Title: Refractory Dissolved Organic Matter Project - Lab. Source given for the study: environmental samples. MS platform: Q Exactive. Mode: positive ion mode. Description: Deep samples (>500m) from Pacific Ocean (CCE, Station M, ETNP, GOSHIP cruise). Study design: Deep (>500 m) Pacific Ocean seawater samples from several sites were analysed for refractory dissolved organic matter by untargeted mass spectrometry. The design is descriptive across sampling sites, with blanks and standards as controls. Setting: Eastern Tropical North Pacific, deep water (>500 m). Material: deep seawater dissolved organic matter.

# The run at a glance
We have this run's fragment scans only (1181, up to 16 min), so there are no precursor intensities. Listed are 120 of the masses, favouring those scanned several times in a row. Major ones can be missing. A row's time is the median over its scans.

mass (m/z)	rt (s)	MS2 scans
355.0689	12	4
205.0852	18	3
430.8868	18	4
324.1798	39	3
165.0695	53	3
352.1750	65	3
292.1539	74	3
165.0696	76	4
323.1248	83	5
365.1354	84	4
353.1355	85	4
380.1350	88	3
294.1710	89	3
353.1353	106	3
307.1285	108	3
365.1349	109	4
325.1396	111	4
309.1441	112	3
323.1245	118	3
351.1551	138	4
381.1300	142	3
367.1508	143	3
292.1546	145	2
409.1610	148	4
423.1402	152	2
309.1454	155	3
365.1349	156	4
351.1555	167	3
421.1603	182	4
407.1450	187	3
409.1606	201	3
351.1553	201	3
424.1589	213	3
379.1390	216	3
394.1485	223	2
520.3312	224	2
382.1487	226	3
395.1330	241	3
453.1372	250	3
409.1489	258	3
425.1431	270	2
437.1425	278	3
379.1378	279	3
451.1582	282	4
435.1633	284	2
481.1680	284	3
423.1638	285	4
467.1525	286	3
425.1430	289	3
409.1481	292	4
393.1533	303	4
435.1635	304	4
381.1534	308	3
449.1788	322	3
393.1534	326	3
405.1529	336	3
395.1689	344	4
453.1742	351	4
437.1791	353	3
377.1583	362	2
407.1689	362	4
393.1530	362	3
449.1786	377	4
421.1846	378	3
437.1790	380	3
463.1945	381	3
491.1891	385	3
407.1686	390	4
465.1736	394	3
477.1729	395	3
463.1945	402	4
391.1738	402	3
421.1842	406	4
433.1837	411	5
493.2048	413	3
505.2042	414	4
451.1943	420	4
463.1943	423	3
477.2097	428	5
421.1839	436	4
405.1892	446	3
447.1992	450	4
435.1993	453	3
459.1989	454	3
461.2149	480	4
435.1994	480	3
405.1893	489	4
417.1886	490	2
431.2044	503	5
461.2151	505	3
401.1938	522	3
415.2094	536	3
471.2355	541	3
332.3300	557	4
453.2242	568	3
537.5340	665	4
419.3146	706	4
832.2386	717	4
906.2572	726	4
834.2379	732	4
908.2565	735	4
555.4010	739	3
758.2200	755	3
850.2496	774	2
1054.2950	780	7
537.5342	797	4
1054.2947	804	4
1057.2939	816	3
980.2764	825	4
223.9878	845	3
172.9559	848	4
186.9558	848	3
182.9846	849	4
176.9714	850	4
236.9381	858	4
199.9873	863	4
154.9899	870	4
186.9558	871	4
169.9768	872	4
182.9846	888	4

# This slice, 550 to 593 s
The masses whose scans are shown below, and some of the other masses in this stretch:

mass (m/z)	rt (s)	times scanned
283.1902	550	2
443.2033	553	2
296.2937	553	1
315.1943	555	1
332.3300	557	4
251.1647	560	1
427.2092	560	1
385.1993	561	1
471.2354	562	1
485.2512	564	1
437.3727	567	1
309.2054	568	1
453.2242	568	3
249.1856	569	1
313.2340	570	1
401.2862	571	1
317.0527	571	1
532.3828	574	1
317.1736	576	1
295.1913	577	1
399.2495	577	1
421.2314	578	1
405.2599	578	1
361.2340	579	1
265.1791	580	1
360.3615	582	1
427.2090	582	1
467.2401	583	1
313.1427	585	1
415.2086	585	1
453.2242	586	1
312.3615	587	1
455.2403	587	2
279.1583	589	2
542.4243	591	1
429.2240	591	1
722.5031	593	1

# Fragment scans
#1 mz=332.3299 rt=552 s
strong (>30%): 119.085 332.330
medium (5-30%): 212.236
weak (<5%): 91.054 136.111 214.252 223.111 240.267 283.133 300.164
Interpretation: Likely dodecyl-[(4-ethylphenyl)methyl]-dimethylazanium, CCCCCCCCCCCC[N+](C)(C)Cc1ccc(CC)cc1 or a close isomer (C23H42N, [M]+). Estimated probability 0.72. Class: Benzene and substituted derivatives.
Annotated peaks: 332.330 = C23H42N+ (precursor); 214.252 = C14H32N+; 212.236 = C14H30N+; 119.085 = C9H11+

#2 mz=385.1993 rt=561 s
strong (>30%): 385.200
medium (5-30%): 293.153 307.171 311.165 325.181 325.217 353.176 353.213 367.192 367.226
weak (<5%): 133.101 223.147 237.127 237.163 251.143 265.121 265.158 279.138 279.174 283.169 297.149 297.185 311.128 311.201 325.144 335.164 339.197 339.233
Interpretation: Tentative composition C23H29O5+. Possibly formed in the source.

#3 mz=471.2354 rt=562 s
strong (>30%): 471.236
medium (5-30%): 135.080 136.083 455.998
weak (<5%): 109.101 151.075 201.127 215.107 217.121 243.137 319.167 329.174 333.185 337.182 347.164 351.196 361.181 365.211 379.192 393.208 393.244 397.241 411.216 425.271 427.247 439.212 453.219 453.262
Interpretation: By mass alone: 151.075 C9H11O2+, 135.080 C9H11O+, 109.101 C8H13+. Formula: undetermined. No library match.

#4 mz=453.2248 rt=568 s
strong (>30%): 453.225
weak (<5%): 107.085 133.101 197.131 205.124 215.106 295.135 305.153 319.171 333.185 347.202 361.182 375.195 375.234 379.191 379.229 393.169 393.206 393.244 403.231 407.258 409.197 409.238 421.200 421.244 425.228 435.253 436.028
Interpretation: Tentative composition C25H34NaO6+. A better scan would help confirm this.

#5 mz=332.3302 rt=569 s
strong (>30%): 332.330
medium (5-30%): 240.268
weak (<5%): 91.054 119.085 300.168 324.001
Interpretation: Likely Benzyl-dimethyl-tetradecylammonium, CCCCCCCCCCCCCC[N+](C)(C)Cc1ccccc1 or a close isomer (C23H42N, [M]+). Estimated probability 0.90. Class: Benzene and substituted derivatives.
Annotated peaks: 332.330 = C23H42N+ (precursor); 240.268 = C16H34N+ (loss of C7H8); 119.085 = C9H11+; 91.054 = C7H7+
Chance of each structure for C23H42N [M]+: Benzyl-dimethyl-tetradecylammonium, CCCCCCCCCCCCCC[N+](C)(C)Cc1ccccc1 (50%); benzyl-dimethyl-tetradecan-3-ylazanium, CCCCCCCCCCCC(CC)[N+](C)(C)Cc1ccccc1 (3%); benzyl-dodecyl-diethylazanium, CCCCCCCCCCCC[N+](CC)(CC)Cc1ccccc1 (3%); benzyl-(2-ethyldodecyl)-dimethylazanium, CCCCCCCCCCC(CC)C[N+](C)(C)Cc1ccccc1 (3%); something else (41%)

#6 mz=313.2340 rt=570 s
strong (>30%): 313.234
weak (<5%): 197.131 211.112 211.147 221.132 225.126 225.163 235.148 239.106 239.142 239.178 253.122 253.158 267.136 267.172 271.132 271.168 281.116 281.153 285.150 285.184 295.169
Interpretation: Tentative composition C16H34NaO4+. Another ion of the same compound would help confirm this.

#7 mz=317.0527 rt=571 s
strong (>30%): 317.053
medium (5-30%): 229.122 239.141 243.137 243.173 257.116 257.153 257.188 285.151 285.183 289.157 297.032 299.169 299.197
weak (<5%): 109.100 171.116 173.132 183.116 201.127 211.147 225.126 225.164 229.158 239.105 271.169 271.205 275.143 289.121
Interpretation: Formula: undetermined. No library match.

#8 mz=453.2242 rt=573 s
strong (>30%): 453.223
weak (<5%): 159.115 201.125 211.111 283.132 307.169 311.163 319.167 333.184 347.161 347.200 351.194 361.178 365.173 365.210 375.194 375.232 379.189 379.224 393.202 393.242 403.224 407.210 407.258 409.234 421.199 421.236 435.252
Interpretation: Tentative composition C25H34NaO6+. Estimated probability 0.81.
Annotated peaks: 453.223 = C25H34NaO6+ (precursor); 409.234 = C24H34NaO4+ (loss of CO2); 393.202 = C23H30NaO4+ (loss of C2H4O2); 379.189 = C24H27O4+; 375.194 = C25H27O3+; 365.210 = C24H29O3+; 365.173 = C23H25O4+; 361.178 = C24H25O3+; 351.194 = C23H27O3+; 347.200 = C24H27O2+; 333.184 = C23H25O2+; 311.163 = C20H23O3+; 307.169 = C21H23O2+; 283.132 = C18H19O3+; 211.111 = C15H15O+; 201.125 = C12H18NaO+; 159.115 = C12H15+

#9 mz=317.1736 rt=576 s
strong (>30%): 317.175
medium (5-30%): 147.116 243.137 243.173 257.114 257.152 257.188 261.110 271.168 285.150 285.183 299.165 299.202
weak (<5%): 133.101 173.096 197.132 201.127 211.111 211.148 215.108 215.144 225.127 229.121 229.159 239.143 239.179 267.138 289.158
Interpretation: Mass differences fit CH2O2 to 271.168, C4H8 to 261.110, C2H4O2 to 257.152, C2H2O3 to 243.173. By mass alone: 147.116 C11H15+, 133.101 C10H13+. Formula: undetermined. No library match.

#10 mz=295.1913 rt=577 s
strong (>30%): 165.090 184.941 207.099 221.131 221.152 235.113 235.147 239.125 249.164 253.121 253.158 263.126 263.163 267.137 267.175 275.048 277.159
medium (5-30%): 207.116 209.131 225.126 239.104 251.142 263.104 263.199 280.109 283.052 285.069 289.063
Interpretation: Tentative composition C17H27O4+. A better scan would help confirm this.

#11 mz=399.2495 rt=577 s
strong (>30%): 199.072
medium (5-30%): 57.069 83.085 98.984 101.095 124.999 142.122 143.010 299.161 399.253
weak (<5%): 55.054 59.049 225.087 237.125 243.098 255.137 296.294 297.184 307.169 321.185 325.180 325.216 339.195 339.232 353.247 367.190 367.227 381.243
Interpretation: Neutral formula C18H39O7P ([M+H]+); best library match Tri(butoxyethyl)phosphate, SMILES C(C)CCOCCOP(=O)(OCCOCCCC)OCCOCCCC. (Organic phosphoric acids and derivatives).
Annotated peaks: 399.253 = C18H40O7P+ (precursor); 299.161 = C12H28O6P+; 243.098 = C8H20O6P+; 225.087 = C8H18O5P+; 199.072 = C6H16O5P+; 143.010 = C2H8O5P+; 124.999 = C2H6O4P+; 101.095 = C6H13O+; 98.984 = H4O4P+; 83.085 = C6H11+; 59.049 = C3H7O+; 57.069 = C4H9+

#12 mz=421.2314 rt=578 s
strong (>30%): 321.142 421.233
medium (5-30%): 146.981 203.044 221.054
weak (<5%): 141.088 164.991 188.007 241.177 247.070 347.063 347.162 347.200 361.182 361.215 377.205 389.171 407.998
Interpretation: Appears at about the same time as scan 11, and the two masses fit one molecule, C18H39O7P, as [M+H]+ there and [M+Na]+ here. That would make the ion C18H39NaO7P+.
Annotated peaks: 421.233 = C18H39NaO7P+ (precursor); 377.205 = C16H35NaO6P+ (loss of C2H4O); 321.142 = C12H27NaO6P+; 247.070 = C8H17NaO5P+; 241.177 = C12H26NaO3+; 221.054 = C6H15NaO5P+; 203.044 = C6H13NaO4P+; 164.991 = C2H7NaO5P+; 146.981 = C2H5NaO4P+; 141.088 = C6H14NaO2+

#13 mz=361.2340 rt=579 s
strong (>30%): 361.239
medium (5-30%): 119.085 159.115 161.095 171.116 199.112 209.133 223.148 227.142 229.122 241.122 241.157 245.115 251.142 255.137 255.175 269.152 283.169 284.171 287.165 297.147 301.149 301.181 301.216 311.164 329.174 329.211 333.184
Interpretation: By mass alone: 119.085 C9H11+. Formula: undetermined. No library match.

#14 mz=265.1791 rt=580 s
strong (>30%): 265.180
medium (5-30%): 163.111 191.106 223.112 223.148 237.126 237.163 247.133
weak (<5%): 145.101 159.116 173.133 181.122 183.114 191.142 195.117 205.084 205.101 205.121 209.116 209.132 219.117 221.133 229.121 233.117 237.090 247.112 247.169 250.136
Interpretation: Tentative composition C16H25O3+.

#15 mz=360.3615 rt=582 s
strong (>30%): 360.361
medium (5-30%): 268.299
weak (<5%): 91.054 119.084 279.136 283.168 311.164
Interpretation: [M]+ of C25H46N: Cetalkonium, CCCCCCCCCCCCCCCC[N+](C)(C)Cc1ccccc1, or an isomer much like it. Estimated probability 0.94. Class: Benzene and substituted derivatives.
Annotated peaks: 360.361 = C25H46N+ (precursor); 268.299 = C18H38N+ (loss of C7H8); 119.084 = C9H11+; 91.054 = C7H7+

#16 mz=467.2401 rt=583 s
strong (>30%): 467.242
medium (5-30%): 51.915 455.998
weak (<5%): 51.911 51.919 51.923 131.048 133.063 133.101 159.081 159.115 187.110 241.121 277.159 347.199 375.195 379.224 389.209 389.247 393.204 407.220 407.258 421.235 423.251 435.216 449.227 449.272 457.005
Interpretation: Mass differences fit CH2O2 to 421.235. By mass alone: 133.101 C10H13+. Formula: undetermined. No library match.

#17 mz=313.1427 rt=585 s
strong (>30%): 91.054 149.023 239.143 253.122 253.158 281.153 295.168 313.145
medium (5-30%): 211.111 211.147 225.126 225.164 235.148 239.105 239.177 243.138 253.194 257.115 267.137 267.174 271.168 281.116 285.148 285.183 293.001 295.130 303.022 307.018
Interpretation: The ion is C19H21O4+. Estimated probability 1.00.
Annotated peaks: 313.145 = C19H21O4+ (precursor); 285.148 = C18H21O3+ (loss of CO); 281.116 = C18H17O3+ (loss of CH4O); 267.137 = C18H19O2+ (loss of CH2O2); 253.122 = C17H17O2+ (loss of C2H4O2); 243.138 = C16H19O2+ (loss of C3H2O2); 239.143 = C17H19O+ (loss of C2H2O3); 239.105 = C16H15O2+ (loss of C3H6O2); 235.148 = C18H19+ (loss of CH2O4); 225.164 = C17H21+ (loss of C2O4); 225.126 = C16H17O+ (loss of C3H4O3); 211.147 = C16H19+; 211.111 = C15H15O+; 149.023 = C8H5O3+; 91.054 = C7H7+

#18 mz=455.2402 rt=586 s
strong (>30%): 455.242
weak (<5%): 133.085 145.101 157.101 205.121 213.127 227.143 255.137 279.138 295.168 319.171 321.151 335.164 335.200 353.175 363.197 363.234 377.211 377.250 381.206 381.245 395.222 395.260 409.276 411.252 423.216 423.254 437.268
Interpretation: Tentative composition C27H35O6+. A better scan would help confirm this.

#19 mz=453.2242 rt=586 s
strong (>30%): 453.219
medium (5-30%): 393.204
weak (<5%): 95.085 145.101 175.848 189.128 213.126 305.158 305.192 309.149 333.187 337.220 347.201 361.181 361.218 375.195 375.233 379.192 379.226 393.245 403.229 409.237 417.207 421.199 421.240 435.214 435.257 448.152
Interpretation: Mass differences fit H2O to 435.214. By mass alone: 95.085 C7H11+. Formula: undetermined. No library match.

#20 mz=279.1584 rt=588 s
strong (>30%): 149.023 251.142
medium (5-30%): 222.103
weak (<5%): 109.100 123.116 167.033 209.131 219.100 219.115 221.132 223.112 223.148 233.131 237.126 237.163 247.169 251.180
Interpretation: The ion is C16H23O4+. A better scan would help confirm this.

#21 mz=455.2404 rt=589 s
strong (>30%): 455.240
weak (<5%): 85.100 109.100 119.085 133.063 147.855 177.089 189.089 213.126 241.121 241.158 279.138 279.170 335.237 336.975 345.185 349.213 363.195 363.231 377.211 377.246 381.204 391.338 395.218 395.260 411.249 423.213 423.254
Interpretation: Tentative composition C27H35O6+. A better scan would help confirm this.

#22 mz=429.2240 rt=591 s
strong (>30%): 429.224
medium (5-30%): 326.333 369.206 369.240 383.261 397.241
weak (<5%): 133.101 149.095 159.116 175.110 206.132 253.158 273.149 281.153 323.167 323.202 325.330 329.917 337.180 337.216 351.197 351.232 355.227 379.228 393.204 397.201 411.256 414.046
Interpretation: Tentative composition C23H34NaO6+.

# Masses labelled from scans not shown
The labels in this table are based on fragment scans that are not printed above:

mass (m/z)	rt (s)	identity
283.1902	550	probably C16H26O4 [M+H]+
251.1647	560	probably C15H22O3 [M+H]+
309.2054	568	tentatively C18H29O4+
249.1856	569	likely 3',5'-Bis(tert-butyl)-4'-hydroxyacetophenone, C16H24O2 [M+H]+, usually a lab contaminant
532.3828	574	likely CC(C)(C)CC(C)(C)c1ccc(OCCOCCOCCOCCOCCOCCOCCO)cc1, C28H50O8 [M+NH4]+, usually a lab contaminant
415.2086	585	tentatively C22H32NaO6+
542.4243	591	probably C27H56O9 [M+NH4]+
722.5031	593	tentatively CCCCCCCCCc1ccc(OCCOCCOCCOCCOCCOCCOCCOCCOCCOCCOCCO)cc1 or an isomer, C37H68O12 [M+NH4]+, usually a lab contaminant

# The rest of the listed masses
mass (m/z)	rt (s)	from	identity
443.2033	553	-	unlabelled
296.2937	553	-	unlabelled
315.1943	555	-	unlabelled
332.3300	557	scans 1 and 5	likely dodecyl-[(4-ethylphenyl)methyl]-dimethylazanium or an isomer, C23H42N [M]+, usually a lab contaminant
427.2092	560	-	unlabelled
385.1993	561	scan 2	tentatively C23H29O5+
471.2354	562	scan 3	unlabelled
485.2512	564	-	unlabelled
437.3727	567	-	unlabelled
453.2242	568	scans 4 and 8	tentatively C25H34NaO6+
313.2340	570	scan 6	tentatively C16H34NaO4+
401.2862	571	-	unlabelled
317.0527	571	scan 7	unlabelled
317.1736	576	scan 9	unlabelled
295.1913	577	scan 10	tentatively C17H27O4+
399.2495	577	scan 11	putatively Tri(butoxyethyl)phosphate, C18H39O7P [M+H]+, usually a lab contaminant
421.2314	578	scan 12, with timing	probably [M+Na]+ of the molecule that gives 399.2495 (putatively Tri(butoxyethyl)phosphate), usually a lab contaminant
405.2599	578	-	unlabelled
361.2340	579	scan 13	unlabelled
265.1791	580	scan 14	tentatively C16H25O3+
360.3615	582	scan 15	Cetalkonium or an isomer, C25H46N [M]+, usually a lab contaminant
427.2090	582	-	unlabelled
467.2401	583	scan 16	unlabelled
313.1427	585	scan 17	C19H21O4+
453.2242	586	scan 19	unlabelled
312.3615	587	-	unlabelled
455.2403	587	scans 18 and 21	tentatively C27H35O6+
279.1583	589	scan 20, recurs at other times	probably C16H23O4+ (perhaps background, or a peak's tail)
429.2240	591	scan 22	tentatively C23H34NaO6+

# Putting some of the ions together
- At 577 s, 2 masses probably come from one molecule, putatively Tri(butoxyethyl)phosphate (C18H39O7P), usually a lab contaminant: 399.2495 [M+H]+ and 421.2314 [M+Na]+.